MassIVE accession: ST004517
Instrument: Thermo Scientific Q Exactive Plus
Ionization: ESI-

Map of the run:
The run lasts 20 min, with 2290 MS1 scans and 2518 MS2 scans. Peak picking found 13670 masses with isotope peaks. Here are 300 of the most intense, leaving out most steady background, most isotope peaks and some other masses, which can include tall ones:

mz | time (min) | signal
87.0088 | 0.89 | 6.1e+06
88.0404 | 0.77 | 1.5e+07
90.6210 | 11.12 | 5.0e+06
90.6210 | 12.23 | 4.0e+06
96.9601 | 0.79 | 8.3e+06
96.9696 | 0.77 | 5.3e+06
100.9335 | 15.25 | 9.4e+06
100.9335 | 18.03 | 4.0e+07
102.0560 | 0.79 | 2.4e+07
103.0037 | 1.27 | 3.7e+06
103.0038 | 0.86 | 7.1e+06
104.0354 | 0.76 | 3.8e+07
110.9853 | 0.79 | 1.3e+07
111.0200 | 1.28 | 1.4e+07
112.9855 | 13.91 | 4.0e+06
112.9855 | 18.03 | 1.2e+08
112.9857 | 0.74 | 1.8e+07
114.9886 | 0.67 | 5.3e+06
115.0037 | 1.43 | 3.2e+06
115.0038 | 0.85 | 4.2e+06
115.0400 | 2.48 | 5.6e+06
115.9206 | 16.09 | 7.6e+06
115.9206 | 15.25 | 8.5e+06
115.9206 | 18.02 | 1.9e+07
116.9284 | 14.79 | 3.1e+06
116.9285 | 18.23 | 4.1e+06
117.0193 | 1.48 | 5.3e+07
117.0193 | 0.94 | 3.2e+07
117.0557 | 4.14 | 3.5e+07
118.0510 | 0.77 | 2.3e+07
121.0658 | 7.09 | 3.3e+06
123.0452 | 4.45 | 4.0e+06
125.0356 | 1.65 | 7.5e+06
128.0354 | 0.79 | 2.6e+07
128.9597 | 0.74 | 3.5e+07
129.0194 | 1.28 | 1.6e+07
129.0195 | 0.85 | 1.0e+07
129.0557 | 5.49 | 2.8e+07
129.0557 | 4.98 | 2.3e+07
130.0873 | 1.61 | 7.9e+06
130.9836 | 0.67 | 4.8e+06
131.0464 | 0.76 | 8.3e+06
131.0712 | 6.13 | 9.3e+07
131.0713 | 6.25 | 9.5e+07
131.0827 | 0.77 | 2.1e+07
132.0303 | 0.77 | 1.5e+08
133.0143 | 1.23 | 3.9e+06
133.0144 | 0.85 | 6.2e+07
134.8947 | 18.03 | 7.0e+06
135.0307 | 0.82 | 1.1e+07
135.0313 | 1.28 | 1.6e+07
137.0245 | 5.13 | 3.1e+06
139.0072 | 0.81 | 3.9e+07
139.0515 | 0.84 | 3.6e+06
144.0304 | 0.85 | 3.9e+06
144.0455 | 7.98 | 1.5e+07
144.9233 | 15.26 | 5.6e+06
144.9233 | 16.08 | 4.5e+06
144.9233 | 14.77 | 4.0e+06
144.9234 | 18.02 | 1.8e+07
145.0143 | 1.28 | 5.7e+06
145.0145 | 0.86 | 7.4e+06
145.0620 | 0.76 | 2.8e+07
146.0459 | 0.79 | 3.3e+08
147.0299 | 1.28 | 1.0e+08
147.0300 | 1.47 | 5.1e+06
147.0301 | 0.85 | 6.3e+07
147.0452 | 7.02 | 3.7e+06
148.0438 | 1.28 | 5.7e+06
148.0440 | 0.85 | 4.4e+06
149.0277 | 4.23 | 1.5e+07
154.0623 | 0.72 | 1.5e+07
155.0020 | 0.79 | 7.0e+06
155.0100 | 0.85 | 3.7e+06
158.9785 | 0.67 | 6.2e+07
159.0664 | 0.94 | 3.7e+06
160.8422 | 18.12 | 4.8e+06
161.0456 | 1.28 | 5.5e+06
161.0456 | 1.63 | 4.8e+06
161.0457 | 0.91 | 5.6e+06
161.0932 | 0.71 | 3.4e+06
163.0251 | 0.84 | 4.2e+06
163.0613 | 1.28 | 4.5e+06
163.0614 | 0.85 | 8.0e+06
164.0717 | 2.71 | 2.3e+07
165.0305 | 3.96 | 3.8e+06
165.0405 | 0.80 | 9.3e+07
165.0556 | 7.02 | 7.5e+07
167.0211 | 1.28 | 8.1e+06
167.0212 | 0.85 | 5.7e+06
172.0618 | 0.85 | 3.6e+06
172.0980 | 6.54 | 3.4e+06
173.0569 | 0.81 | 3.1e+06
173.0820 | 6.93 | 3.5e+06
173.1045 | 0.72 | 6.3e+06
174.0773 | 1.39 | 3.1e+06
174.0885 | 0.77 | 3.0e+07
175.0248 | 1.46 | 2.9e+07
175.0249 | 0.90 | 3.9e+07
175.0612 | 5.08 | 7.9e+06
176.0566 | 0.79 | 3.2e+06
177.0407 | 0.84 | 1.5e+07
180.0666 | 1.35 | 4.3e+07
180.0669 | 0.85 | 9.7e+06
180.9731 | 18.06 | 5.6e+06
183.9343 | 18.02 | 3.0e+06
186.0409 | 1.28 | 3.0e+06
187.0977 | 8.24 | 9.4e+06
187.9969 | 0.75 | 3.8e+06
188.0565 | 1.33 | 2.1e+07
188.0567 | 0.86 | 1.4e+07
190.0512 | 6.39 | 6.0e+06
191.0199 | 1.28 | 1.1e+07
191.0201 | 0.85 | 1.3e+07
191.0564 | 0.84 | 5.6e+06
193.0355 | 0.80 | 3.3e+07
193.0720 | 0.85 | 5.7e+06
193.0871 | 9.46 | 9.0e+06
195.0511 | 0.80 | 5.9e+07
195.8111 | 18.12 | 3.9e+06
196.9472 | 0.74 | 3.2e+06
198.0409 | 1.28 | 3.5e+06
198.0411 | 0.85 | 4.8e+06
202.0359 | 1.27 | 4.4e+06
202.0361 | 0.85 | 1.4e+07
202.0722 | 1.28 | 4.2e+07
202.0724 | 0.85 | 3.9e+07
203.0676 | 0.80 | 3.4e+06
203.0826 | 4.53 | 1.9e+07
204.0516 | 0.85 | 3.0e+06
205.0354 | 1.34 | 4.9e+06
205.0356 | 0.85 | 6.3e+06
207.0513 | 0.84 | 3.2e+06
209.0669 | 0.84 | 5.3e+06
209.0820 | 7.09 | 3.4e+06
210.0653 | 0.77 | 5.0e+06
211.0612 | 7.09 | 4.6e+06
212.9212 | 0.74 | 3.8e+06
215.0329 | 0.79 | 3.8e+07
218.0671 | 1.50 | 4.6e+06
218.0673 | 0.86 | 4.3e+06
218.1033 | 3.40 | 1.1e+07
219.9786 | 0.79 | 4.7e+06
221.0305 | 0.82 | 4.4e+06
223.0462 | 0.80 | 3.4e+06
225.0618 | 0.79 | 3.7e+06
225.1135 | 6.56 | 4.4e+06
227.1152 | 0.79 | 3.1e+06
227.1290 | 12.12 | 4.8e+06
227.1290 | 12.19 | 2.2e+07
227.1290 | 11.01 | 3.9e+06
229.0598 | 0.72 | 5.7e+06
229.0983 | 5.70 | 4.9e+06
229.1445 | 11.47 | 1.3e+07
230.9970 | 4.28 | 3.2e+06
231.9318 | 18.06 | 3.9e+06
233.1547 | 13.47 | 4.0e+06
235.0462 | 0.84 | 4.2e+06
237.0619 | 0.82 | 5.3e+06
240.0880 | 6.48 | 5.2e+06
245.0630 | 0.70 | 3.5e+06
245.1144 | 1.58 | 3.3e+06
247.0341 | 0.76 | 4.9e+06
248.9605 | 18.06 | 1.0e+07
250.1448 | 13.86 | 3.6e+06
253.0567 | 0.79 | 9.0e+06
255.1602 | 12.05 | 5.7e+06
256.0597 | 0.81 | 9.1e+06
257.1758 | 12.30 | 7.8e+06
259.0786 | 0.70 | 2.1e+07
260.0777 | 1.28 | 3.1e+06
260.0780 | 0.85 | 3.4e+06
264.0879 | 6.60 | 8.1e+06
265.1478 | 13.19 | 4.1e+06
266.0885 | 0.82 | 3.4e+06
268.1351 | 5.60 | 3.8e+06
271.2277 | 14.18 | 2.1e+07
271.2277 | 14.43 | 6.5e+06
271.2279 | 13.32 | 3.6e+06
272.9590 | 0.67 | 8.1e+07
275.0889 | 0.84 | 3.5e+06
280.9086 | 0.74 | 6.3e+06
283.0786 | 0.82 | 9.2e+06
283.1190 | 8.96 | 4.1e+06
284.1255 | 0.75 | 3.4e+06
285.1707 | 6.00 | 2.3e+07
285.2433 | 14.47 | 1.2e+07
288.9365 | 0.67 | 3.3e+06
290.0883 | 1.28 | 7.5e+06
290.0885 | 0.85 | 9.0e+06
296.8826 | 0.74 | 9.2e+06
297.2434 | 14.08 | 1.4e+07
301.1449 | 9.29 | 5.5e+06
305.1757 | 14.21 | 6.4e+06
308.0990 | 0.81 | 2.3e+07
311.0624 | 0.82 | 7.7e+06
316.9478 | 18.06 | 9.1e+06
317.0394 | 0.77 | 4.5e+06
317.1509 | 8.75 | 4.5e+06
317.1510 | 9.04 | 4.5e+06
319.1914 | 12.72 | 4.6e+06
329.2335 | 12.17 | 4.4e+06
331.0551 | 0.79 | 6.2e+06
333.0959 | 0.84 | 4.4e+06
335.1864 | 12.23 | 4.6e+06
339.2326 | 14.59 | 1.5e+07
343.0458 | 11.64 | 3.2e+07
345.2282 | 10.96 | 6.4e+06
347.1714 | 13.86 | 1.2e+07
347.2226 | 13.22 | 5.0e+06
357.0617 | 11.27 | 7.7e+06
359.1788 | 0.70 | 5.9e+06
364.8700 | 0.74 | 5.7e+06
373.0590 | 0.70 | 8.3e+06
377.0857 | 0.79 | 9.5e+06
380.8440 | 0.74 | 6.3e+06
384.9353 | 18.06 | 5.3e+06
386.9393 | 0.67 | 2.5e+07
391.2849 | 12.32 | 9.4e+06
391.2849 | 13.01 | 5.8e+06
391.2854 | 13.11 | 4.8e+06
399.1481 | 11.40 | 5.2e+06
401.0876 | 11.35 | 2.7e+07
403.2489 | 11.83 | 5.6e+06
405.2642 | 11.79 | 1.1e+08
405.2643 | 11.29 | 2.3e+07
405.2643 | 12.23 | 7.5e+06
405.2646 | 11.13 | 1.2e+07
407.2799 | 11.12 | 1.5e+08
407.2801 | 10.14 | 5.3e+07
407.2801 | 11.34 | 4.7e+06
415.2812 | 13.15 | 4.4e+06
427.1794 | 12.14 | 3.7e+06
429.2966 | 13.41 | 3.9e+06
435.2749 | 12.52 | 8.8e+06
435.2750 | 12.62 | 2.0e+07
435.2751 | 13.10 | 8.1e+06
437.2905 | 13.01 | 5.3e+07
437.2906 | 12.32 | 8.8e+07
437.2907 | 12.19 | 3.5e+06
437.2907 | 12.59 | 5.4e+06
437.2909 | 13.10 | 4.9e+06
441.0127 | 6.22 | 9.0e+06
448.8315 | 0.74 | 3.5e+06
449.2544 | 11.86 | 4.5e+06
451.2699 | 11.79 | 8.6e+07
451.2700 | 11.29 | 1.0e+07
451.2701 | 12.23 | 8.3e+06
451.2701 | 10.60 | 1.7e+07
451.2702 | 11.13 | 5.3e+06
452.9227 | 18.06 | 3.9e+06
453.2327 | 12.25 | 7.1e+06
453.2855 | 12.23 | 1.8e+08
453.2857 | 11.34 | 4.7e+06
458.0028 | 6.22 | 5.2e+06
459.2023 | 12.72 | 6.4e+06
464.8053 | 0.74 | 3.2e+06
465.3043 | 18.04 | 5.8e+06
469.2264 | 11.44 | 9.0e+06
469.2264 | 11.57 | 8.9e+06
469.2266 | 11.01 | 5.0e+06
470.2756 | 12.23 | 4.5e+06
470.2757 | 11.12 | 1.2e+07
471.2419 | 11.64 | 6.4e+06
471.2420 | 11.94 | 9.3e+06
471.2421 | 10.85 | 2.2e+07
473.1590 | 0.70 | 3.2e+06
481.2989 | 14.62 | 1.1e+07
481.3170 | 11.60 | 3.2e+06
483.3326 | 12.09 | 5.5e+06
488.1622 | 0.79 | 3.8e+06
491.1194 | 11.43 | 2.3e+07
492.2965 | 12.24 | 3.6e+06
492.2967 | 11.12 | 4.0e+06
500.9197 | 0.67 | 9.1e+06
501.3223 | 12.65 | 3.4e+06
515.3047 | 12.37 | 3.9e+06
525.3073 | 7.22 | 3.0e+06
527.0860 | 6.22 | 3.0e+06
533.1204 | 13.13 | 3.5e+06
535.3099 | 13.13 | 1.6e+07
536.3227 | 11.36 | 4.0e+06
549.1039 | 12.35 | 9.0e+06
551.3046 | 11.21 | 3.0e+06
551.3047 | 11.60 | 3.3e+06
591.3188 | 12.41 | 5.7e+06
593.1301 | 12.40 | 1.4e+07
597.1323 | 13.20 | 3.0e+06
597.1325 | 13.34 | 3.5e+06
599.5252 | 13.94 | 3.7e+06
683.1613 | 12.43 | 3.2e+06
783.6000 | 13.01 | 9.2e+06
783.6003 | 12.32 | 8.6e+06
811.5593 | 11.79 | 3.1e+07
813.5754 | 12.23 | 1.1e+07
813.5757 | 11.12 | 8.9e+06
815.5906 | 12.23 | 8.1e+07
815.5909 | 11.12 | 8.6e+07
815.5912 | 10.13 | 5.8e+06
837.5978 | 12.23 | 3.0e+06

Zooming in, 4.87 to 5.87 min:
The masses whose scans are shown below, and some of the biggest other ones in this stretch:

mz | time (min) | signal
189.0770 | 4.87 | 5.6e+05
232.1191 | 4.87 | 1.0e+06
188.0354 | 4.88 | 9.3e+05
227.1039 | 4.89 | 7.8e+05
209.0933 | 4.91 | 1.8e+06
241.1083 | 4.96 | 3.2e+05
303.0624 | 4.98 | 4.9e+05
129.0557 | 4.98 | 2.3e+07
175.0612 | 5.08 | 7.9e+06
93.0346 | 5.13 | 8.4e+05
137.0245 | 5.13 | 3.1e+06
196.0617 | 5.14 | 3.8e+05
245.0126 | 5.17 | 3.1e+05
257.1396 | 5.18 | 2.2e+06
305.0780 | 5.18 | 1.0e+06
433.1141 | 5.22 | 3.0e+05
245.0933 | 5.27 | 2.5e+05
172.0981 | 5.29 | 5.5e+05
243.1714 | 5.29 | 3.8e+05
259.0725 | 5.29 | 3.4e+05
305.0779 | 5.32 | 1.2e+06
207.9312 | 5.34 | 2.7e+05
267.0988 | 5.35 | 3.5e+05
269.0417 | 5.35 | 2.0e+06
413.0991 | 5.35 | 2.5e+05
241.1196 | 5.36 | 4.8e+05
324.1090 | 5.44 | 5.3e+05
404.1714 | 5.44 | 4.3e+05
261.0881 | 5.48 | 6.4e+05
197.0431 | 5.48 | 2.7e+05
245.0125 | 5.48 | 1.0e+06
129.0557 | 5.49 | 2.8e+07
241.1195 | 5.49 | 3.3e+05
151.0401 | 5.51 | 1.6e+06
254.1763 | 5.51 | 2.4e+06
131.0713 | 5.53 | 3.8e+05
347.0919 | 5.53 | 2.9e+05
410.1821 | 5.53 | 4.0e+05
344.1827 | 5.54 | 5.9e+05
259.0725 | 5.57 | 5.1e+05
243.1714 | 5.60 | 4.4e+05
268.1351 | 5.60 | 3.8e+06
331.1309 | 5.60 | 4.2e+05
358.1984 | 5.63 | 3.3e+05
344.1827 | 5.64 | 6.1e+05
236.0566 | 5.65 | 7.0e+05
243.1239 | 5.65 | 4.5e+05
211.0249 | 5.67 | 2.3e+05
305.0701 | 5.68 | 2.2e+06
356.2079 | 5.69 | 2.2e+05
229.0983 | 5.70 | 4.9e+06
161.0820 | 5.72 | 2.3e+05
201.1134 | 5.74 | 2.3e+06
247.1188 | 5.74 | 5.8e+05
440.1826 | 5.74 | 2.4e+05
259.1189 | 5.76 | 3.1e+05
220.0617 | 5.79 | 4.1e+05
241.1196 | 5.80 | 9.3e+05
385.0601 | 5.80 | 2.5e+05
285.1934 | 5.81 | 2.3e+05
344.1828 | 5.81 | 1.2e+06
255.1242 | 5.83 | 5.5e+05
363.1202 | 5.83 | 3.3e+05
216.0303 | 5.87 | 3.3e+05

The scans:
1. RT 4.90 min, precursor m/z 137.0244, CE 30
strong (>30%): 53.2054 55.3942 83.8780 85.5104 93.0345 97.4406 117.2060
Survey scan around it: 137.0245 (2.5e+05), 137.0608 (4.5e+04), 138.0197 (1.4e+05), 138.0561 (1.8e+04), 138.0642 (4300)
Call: Composition C7H5O3-; not identified further. This scan alone may not settle the call. Much of the strong signal is not assigned to this ion.

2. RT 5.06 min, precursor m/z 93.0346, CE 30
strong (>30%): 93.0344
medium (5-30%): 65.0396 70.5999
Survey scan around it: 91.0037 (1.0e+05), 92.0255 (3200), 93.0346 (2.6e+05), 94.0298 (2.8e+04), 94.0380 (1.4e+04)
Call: Appears at about the same time as scan 1, which has this ion among its fragments, so it may be a piece broken off in the ion source. From this scan alone: Composition C6H5O-; not identified further. May be an in-source fragment.

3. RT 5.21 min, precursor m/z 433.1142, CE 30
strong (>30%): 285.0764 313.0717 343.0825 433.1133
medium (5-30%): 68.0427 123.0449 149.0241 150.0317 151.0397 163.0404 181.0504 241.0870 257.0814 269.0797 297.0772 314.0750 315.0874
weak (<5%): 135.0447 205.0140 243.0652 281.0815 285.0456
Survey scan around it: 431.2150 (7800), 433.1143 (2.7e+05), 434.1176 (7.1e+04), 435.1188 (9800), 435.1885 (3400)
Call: Likely formula C21H22O10 ([M-H]-, ion C21H21O10-). Estimated probability 0.98.
Assigned peaks:
- 123.0449 C7H7O2-
- 135.0447 C8H7O2-
- 149.0241 C8H5O3-
- 151.0397 C8H7O3-
- 163.0404 C9H7O3-
- 181.0504 C9H9O4-
- 241.0870 C15H13O3-
- 243.0652 C14H11O4-
- 257.0814 C15H13O4-
- 281.0815 C17H13O4-
- 285.0764 C16H13O5-
- 297.0772 C17H13O5-
- 313.0717 C17H13O6-
- 315.0874 C17H15O6-
- 343.0825 C18H15O7- (loss of C3H6O3)
- 433.1133 precursor

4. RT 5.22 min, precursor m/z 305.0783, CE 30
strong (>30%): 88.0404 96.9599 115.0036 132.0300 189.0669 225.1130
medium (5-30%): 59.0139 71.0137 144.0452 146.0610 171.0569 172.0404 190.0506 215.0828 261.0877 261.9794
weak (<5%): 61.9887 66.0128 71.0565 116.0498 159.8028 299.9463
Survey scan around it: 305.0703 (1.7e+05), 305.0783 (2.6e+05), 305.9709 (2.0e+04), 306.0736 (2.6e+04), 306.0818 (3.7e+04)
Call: Losses from the precursor: CO2 to 261.0877. Formula: undetermined. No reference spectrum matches.

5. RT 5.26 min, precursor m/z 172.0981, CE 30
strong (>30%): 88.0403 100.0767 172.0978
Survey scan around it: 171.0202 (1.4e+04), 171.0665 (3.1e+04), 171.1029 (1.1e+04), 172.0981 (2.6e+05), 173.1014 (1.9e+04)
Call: Likely formula C8H15NO3 ([M-H]-, ion C8H14NO3-). Estimated probability 0.90.
Assigned peaks:
- 88.0403 C3H6NO2- (loss of C5H8O)
- 100.0767 C5H10NO- (loss of C3H4O2)
- 172.0978 precursor

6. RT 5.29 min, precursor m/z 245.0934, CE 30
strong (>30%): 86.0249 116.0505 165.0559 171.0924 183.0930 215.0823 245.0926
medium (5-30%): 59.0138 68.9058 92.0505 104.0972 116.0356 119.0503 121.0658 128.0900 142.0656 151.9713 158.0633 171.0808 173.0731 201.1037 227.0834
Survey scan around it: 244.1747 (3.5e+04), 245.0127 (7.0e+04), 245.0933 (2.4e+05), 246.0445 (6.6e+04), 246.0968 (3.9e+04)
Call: Likely formula C13H14N2O3 ([M-H]-, ion C13H13N2O3-). Estimated probability 0.95.
Assigned peaks:
- 59.0138 C2H3O2-
- 86.0249 C3H4NO2-
- 92.0505 C6H6N-
- 116.0356 C4H6NO3-
- 116.0505 C8H6N-
- 119.0503 C8H7O-
- 121.0658 C8H9O-
- 142.0656 C10H8N-
- 165.0559 C9H9O3- (loss of C4H4N2)
- 171.0808 C12H11O- (loss of CH2N2O2)
- 171.0924 C11H11N2- (loss of C2H2O3)
- 183.0930 C12H11N2- (loss of CH2O3)
- 201.1037 C12H13N2O- (loss of CO2)
- 215.0823 C12H11N2O2- (loss of CH2O)
- 227.0834 C13H11N2O2- (loss of H2O)
- 245.0926 precursor
Chance of each structure for C13H14N2O3 [M-H]-:
- O=C(O)C1Cc2c([nH]c3ccccc23)C(CO)N1, p=38%
- O=C(O)C(Cc1c[nH]c2ccccc12)N=CCO, p=6%
- other, p=56%

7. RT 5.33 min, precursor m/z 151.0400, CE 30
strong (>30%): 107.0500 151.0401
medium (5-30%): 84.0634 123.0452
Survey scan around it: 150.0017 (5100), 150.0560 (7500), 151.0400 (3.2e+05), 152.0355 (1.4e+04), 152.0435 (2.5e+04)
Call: Likely formula C8H8O3 ([M-H]-, ion C8H7O3-). Estimated probability 0.90.
Assigned peaks:
- 107.0500 C7H7O- (loss of CO2)
- 123.0452 C7H7O2- (loss of CO)
- 151.0401 precursor
Chance of each structure for C8H8O3 [M-H]-:
- 4-hydroxyphenylacetic acid, O=C(O)Cc1ccc(O)cc1, p=7%
- 3-Methylsalicylic acid, Cc1cccc(C(=O)O)c1O, p=6%
- 6-Methylsalicylic acid, Cc1cccc(O)c1C(=O)O, p=5%
- other, p=82%

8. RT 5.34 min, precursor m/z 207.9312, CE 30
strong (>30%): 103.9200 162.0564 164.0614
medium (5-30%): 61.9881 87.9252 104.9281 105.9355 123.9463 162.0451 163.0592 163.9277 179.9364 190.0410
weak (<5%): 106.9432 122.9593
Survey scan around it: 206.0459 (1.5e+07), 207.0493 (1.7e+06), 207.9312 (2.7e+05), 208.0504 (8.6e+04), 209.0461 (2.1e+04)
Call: Reads as iron adduct ion (FeC3H4O7-). Estimated probability 0.60.

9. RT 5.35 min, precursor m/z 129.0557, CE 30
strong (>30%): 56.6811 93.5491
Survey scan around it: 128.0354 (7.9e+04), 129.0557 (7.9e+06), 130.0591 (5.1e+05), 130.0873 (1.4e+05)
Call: Composition C6H9O3-; not identified further. This scan alone may not settle the call. Much of the strong signal is not assigned to this ion.

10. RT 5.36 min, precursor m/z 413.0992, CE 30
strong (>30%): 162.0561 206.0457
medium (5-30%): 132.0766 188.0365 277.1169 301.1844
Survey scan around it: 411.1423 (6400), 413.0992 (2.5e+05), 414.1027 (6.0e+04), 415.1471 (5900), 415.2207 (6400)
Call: Best ion formula, uncertain: C20H17N2O8-. Estimated probability 0.75.
Assigned peaks:
- 162.0561 C9H8NO2-
- 206.0457 C10H8NO4-

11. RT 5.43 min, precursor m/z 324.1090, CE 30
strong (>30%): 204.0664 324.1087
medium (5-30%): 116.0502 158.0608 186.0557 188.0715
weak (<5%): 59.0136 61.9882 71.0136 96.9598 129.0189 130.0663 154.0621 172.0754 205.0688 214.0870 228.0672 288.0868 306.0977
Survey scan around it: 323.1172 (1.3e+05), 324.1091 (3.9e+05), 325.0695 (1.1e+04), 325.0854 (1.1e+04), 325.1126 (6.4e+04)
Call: Likely formula C15H19NO7 ([M-H]-, ion C15H18NO7-). Estimated probability 0.94.
Assigned peaks:
- 59.0136 C2H3O2-
- 71.0136 C3H3O2-
- 116.0502 C8H6N-
- 130.0663 C9H8N-
- 158.0608 C10H8NO-
- 186.0557 C11H8NO2-
- 188.0715 C11H10NO2-
- 204.0664 C11H10NO3-
- 214.0870 C13H12NO2-
- 306.0977 C15H16NO6- (loss of H2O)
- 324.1087 precursor
Chance of each structure for C15H19NO7 [M-H]-:
- O=C(O)C(O)(Cc1c[nH]c2ccccc12)C(O)C(O)C(O)CO (in silico), p=12%
- other, p=88%

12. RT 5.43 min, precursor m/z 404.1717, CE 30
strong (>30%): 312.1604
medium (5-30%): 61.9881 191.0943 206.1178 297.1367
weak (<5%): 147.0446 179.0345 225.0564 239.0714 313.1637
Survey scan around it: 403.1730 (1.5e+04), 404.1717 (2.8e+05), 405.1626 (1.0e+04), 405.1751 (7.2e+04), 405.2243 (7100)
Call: Best ion formula, uncertain: C21H26NO7-. Estimated probability 0.85.
Assigned peaks:
- 206.1178 C12H16NO2-
- 239.0714 C15H11O3-
- 297.1367 C18H19NO3-•
- 312.1604 C19H22NO3- (loss of C2H4O4)

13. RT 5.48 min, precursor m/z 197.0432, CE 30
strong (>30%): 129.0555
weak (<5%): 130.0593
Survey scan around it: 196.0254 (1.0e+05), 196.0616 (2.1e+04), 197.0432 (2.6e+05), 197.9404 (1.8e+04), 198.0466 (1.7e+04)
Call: Composition C7H10NaO5-; not identified further. Another ion of the same compound would help confirm this. Estimated probability 0.90.
Assigned peaks:
- 129.0555 C6H9O3- (loss of CHNaO2)

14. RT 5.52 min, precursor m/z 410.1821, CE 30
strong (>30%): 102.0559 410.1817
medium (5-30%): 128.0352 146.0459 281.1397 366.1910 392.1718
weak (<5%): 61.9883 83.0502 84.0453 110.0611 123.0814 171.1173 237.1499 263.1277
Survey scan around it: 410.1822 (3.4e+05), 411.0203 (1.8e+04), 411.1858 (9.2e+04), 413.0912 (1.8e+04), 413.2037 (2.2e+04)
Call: Composition C20H28NO8-; not identified further. Estimated probability 0.98.
Assigned peaks:
- 83.0502 C5H7O-
- 102.0559 C4H8NO2-
- 128.0352 C5H6NO3-
- 146.0459 C5H8NO4-
- 171.1173 C13H15-
- 237.1499 C14H21O3-
- 263.1277 C15H19O4-
- 281.1397 C15H21O5-
- 366.1910 C19H28NO6- (loss of CO2)
- 392.1718 C20H26NO7- (loss of H2O)
- 410.1817 precursor

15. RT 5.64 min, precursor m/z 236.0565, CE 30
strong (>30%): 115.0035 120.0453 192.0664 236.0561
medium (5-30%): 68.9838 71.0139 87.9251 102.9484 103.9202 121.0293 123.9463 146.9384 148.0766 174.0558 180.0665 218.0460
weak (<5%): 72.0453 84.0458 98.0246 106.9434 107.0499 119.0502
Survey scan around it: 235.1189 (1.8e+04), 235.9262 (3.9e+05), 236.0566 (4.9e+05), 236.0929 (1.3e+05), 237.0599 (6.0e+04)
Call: Likely Benzoyl-aspartic acid, O=C(O)CC(NC(=O)c1ccccc1)C(=O)O (C11H11NO5, [M-H]-). Estimated probability 0.73. The spectrum may be mixed.
Assigned peaks:
- 71.0139 C3H3O2-
- 115.0035 C4H3O4-
- 120.0453 C7H6NO-
- 121.0293 C7H5O2-
- 148.0766 C9H10NO- (loss of C2O4)
- 174.0558 C10H8NO2- (loss of CH2O3)
- 180.0665 C9H10NO3- (loss of C2O2)
- 192.0664 C10H10NO3- (loss of CO2)
- 218.0460 C11H8NO4- (loss of H2O)
- 236.0561 precursor
Chance of each structure for C11H11NO5 [M-H]-:
- Benzoyl-aspartic acid, O=C(O)CC(NC(=O)c1ccccc1)C(=O)O, p=73%
- other, p=27%

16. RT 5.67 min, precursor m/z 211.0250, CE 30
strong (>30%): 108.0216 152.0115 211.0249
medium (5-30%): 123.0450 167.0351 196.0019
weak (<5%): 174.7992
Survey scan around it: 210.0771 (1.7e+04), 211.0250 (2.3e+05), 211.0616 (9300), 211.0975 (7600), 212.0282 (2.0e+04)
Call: Composition C9H7O6-; not identified further. Estimated probability 1.00.
Assigned peaks:
- 108.0216 C6H4O2-•
- 123.0450 C7H7O2- (loss of C2O4)
- 152.0115 C7H4O4-•
- 167.0351 C8H7O4- (loss of CO2)
- 211.0249 precursor

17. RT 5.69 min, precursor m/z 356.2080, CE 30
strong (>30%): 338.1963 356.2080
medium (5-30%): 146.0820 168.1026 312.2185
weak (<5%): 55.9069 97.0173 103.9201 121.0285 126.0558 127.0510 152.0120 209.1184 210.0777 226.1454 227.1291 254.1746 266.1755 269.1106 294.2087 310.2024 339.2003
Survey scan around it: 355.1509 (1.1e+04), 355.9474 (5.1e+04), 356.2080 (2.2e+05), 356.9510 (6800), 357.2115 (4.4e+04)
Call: Composition C18H30NO6-; not identified further. Estimated probability 0.99.
Assigned peaks:
- 121.0285 C7H5O2-
- 126.0558 C6H8NO2-
- 146.0820 C6H12NO3-
- 168.1026 C9H14NO2-
- 209.1184 C12H17O3-
- 210.0777 C10H12NO4-
- 226.1454 C12H20NO3-
- 227.1291 C12H19O4-
- 266.1755 C15H24NO3- (loss of C3H6O3)
- 310.2024 C17H28NO4- (loss of CH2O2)
- 312.2185 C17H30NO4- (loss of CO2)
- 338.1963 C18H28NO5- (loss of H2O)
- 356.2080 precursor

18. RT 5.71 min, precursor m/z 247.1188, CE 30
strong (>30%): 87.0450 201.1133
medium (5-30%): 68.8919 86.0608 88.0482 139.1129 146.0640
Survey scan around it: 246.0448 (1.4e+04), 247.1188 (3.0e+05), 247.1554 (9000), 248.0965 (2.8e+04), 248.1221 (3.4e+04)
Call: Composition C11H19O6-; not identified further. Estimated probability 0.98.
Assigned peaks:
- 87.0450 C4H7O2-
- 139.1129 C9H15O-
- 201.1133 C10H17O4- (loss of CH2O2)

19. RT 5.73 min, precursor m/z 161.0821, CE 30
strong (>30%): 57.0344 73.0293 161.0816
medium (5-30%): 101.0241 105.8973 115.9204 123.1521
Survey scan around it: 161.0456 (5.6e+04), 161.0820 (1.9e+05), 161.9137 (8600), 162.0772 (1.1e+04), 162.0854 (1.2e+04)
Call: Likely formula C7H14O4 ([M-H]-, ion C7H13O4-). Estimated probability 0.73.
Assigned peaks:
- 57.0344 C3H5O-
- 73.0293 C3H5O2- (loss of C4H8O2)
- 101.0241 C4H5O3- (loss of C3H8O)
- 161.0816 precursor
Chance of each structure for C6H12O2 [M+HCOO]-:
- Diacetone alcohol, CC(=O)CC(C)(C)O, p=17%
- other, p=83%

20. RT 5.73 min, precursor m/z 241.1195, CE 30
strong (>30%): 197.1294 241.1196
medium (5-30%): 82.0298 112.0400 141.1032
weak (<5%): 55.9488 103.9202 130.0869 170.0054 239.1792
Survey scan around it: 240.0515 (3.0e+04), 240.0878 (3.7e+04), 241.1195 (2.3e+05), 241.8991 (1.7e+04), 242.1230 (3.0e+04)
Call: Likely formula C11H18N2O4 ([M-H]-, ion C11H17N2O4-). Estimated probability 0.98.
Assigned peaks:
- 82.0298 C4H4NO-
- 112.0400 C5H6NO2-
- 130.0869 C6H12NO2-
- 141.1032 C7H13N2O-
- 197.1294 C10H17N2O2- (loss of CO2)
- 241.1196 precursor
Chance of each structure for C11H18N2O4 [M-H]-:
- Pyroglutamylleucine, CC(C)CC(NC(=O)C1CCC(=O)N1)C(=O)O, p=41%
- PyroglutamylIsoleucine, CCC(C)C(NC(=O)C1CCC(=O)N1)C(=O)O, p=28%
- 2-[(5-oxopyrrolidine-2-carbonyl)amino]hexanoic acid, CCCCC(NC(=O)C1CCC(=O)N1)C(=O)O, p=5%
- other, p=26%

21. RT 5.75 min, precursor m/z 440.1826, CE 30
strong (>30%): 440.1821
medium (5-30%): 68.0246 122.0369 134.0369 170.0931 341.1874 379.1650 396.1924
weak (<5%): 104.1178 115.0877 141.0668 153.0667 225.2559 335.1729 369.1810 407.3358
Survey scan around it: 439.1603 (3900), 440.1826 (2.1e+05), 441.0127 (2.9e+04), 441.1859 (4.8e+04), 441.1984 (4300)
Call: Best ion formula, uncertain: C23H26N3O6-. Estimated probability 0.51.
Assigned peaks:
- 115.0877 C5H11N2O-
- 134.0369 C8H6O2-•
- 141.0668 C6H9N2O2-
- 153.0667 C7H9N2O2-
- 170.0931 C7H12N3O2-
- 341.1874 C20H25N2O3- (loss of C3HNO3)
- 369.1810 C21H25N2O4- (loss of C2HNO2)
- 379.1650 C22H23N2O4- (loss of CH3NO2)
- 396.1924 C22H26N3O4- (loss of CO2)
- 440.1821 precursor

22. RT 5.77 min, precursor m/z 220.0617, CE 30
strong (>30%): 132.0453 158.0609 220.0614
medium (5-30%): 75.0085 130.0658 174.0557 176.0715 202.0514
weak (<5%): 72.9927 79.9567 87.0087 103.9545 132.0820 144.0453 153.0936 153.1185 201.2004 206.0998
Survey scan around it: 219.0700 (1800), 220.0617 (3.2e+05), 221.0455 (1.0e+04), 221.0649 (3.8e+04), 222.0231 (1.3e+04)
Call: Composition C11H10NO4-; not identified further. Estimated probability 1.00.
Assigned peaks:
- 72.9927 C2HO3-
- 75.0085 C2H3O3-
- 87.0087 C3H3O3-
- 130.0658 C9H8N- (loss of C2H2O4)
- 132.0453 C8H6NO- (loss of C3H4O3)
- 132.0820 C9H10N- (loss of C2O4)
- 144.0453 C9H6NO- (loss of C2H4O3)
- 158.0609 C10H8NO- (loss of CH2O3)
- 174.0557 C10H8NO2- (loss of CH2O2)
- 176.0715 C10H10NO2- (loss of CO2)
- 202.0514 C11H8NO3- (loss of H2O)
- 220.0614 precursor

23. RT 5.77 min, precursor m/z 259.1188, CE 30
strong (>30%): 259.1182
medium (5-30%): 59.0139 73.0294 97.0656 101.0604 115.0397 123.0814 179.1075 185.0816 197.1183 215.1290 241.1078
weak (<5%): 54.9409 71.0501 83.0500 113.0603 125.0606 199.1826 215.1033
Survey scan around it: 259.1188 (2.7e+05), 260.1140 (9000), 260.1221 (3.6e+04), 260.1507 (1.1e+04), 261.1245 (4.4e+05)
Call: Composition C12H19O6-; not identified further. Estimated probability 1.00.
Assigned peaks:
- 59.0139 C2H3O2-
- 71.0501 C4H7O-
- 73.0294 C3H5O2-
- 83.0500 C5H7O-
- 97.0656 C6H9O-
- 101.0604 C5H9O2-
- 113.0603 C6H9O2-
- 115.0397 C5H7O3-
- 123.0814 C8H11O-
- 125.0606 C7H9O2-
- 179.1075 C11H15O2- (loss of CH4O4)
- 185.0816 C9H13O4- (loss of C3H6O2)
- 197.1183 C11H17O3- (loss of CH2O3)
- 215.1290 C11H19O4- (loss of CO2)
- 241.1078 C12H17O5- (loss of H2O)
- 259.1182 precursor

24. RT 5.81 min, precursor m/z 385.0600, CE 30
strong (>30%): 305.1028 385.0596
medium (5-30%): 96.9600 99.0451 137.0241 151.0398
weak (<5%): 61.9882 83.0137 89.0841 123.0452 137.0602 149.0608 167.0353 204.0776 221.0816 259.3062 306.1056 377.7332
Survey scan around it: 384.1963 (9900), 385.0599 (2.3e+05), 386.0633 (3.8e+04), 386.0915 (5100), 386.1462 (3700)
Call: Likely formula C16H18O9S ([M-H]-, ion C16H17O9S-). Estimated probability 0.98.
Assigned peaks:
- 96.9600 HO4S-
- 99.0451 C5H7O2-
- 123.0452 C7H7O2-
- 137.0241 C7H5O3-
- 137.0602 C8H9O2-
- 149.0608 C9H9O2-
- 151.0398 C8H7O3-
- 167.0353 C8H7O4-
- 221.0816 C12H13O4-
- 305.1028 C16H17O6- (loss of SO3)
- 385.0596 precursor

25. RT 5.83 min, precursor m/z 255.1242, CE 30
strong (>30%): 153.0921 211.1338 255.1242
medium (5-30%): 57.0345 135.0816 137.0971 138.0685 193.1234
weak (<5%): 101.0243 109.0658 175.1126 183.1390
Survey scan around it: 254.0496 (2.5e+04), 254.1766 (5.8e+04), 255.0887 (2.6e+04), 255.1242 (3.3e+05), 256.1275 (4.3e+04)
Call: Likely formula C13H20O5 ([M-H]-, ion C13H19O5-). Estimated probability 0.99.
Assigned peaks:
- 57.0345 C3H5O-
- 109.0658 C7H9O-
- 135.0816 C9H11O-
- 137.0971 C9H13O-
- 138.0685 C8H10O2-•
- 153.0921 C9H13O2-
- 183.1390 C11H19O2- (loss of C2O3)
- 193.1234 C12H17O2- (loss of CH2O3)
- 211.1338 C12H19O3- (loss of CO2)
- 255.1242 precursor

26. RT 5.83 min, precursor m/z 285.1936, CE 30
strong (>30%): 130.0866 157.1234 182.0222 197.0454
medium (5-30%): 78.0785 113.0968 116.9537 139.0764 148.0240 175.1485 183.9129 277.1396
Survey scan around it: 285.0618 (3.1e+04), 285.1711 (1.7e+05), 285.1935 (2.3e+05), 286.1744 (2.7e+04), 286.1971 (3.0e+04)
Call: Formula: undetermined. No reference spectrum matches. The spectrum may be mixed.

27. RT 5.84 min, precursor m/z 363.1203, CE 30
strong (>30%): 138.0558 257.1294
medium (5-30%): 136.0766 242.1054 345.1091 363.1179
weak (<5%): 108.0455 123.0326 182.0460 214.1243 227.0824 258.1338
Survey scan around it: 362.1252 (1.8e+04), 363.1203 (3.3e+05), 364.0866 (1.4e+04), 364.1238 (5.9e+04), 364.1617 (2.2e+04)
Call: Best ion formula, uncertain: C17H19N2O7-. Estimated probability 0.57.
Assigned peaks:
- 136.0766 C8H10NO-
- 138.0558 C7H8NO2-
- 182.0460 C8H8NO4-
- 242.1054 C14H14N2O2-•
- 257.1294 C15H17N2O2-
- 345.1091 C17H17N2O6- (loss of H2O)
- 363.1179 precursor

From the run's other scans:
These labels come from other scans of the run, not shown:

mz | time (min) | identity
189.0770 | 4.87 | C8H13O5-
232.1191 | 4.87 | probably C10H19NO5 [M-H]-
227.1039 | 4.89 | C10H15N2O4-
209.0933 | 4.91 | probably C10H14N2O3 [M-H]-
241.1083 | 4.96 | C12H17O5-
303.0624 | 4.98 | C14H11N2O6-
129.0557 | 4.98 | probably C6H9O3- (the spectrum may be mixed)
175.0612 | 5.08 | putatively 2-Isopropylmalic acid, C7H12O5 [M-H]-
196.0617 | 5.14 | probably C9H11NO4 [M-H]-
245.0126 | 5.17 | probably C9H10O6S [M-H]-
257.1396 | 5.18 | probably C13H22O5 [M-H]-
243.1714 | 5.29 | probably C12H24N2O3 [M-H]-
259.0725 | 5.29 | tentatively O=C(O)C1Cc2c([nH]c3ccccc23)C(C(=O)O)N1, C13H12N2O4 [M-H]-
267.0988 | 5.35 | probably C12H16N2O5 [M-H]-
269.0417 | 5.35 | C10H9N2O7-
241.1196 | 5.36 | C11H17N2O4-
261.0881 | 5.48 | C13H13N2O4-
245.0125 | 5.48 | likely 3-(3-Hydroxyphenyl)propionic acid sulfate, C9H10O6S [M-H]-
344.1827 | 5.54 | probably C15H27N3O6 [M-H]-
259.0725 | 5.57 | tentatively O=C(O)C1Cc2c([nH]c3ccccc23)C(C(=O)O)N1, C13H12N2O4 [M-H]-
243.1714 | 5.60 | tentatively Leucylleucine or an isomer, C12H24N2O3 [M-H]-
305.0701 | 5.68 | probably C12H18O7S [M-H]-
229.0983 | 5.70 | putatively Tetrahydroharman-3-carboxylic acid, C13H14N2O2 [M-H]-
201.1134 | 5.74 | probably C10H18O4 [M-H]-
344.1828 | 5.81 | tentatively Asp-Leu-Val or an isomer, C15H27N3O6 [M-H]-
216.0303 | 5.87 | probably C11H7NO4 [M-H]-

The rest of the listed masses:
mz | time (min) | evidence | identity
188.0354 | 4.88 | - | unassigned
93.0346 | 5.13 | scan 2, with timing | C6H5O-, probably an in-source fragment of the molecule that gives 137.0245 (C7H5O3-)
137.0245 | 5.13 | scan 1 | probably C7H5O3- (the spectrum may be mixed)
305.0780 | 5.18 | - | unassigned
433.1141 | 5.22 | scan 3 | probably C21H22O10 [M-H]-
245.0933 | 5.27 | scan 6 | probably C13H14N2O3 [M-H]-
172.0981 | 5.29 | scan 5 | probably C8H15NO3 [M-H]-
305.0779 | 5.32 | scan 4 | unassigned
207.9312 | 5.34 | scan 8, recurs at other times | probably an iron adduct ion (perhaps background, or a peak's tail)
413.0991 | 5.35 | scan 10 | tentatively C20H17N2O8-
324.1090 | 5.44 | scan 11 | probably C15H19NO7 [M-H]-
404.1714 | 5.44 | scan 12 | tentatively C21H26NO7-
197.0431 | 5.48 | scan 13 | probably C7H10NaO5-
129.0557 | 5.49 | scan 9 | probably C6H9O3- (the spectrum may be mixed)
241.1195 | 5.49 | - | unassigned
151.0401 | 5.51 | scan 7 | probably C8H8O3 [M-H]-
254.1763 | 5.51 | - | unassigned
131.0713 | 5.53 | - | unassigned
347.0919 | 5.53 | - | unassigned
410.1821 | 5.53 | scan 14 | C20H28NO8-
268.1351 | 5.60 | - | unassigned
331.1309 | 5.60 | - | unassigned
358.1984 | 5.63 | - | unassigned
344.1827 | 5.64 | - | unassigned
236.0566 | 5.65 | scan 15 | likely Benzoyl-aspartic acid, C11H11NO5 [M-H]- (the spectrum may be mixed)
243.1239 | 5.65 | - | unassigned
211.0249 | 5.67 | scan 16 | C9H7O6-
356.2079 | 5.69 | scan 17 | C18H30NO6-
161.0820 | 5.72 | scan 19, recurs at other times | probably C7H14O4 [M-H]- (perhaps background, or a peak's tail)
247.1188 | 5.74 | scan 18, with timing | probably [M+HCOO]- of the molecule that gives 201.1134 (C10H18O4)
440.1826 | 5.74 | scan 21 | tentatively C23H26N3O6-
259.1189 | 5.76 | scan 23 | C12H19O6-
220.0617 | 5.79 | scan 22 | C11H10NO4-
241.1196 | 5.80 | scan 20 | probably C11H18N2O4 [M-H]-
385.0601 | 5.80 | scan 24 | probably C16H18O9S [M-H]-
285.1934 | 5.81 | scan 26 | unassigned
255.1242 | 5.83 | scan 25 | probably C13H20O5 [M-H]-
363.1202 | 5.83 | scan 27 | tentatively C17H19N2O7-

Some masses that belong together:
- At 5.74 min, 2 masses probably come from one molecule, C10H18O4: 201.1134 [M-H]- and 247.1188 [M+HCOO]-.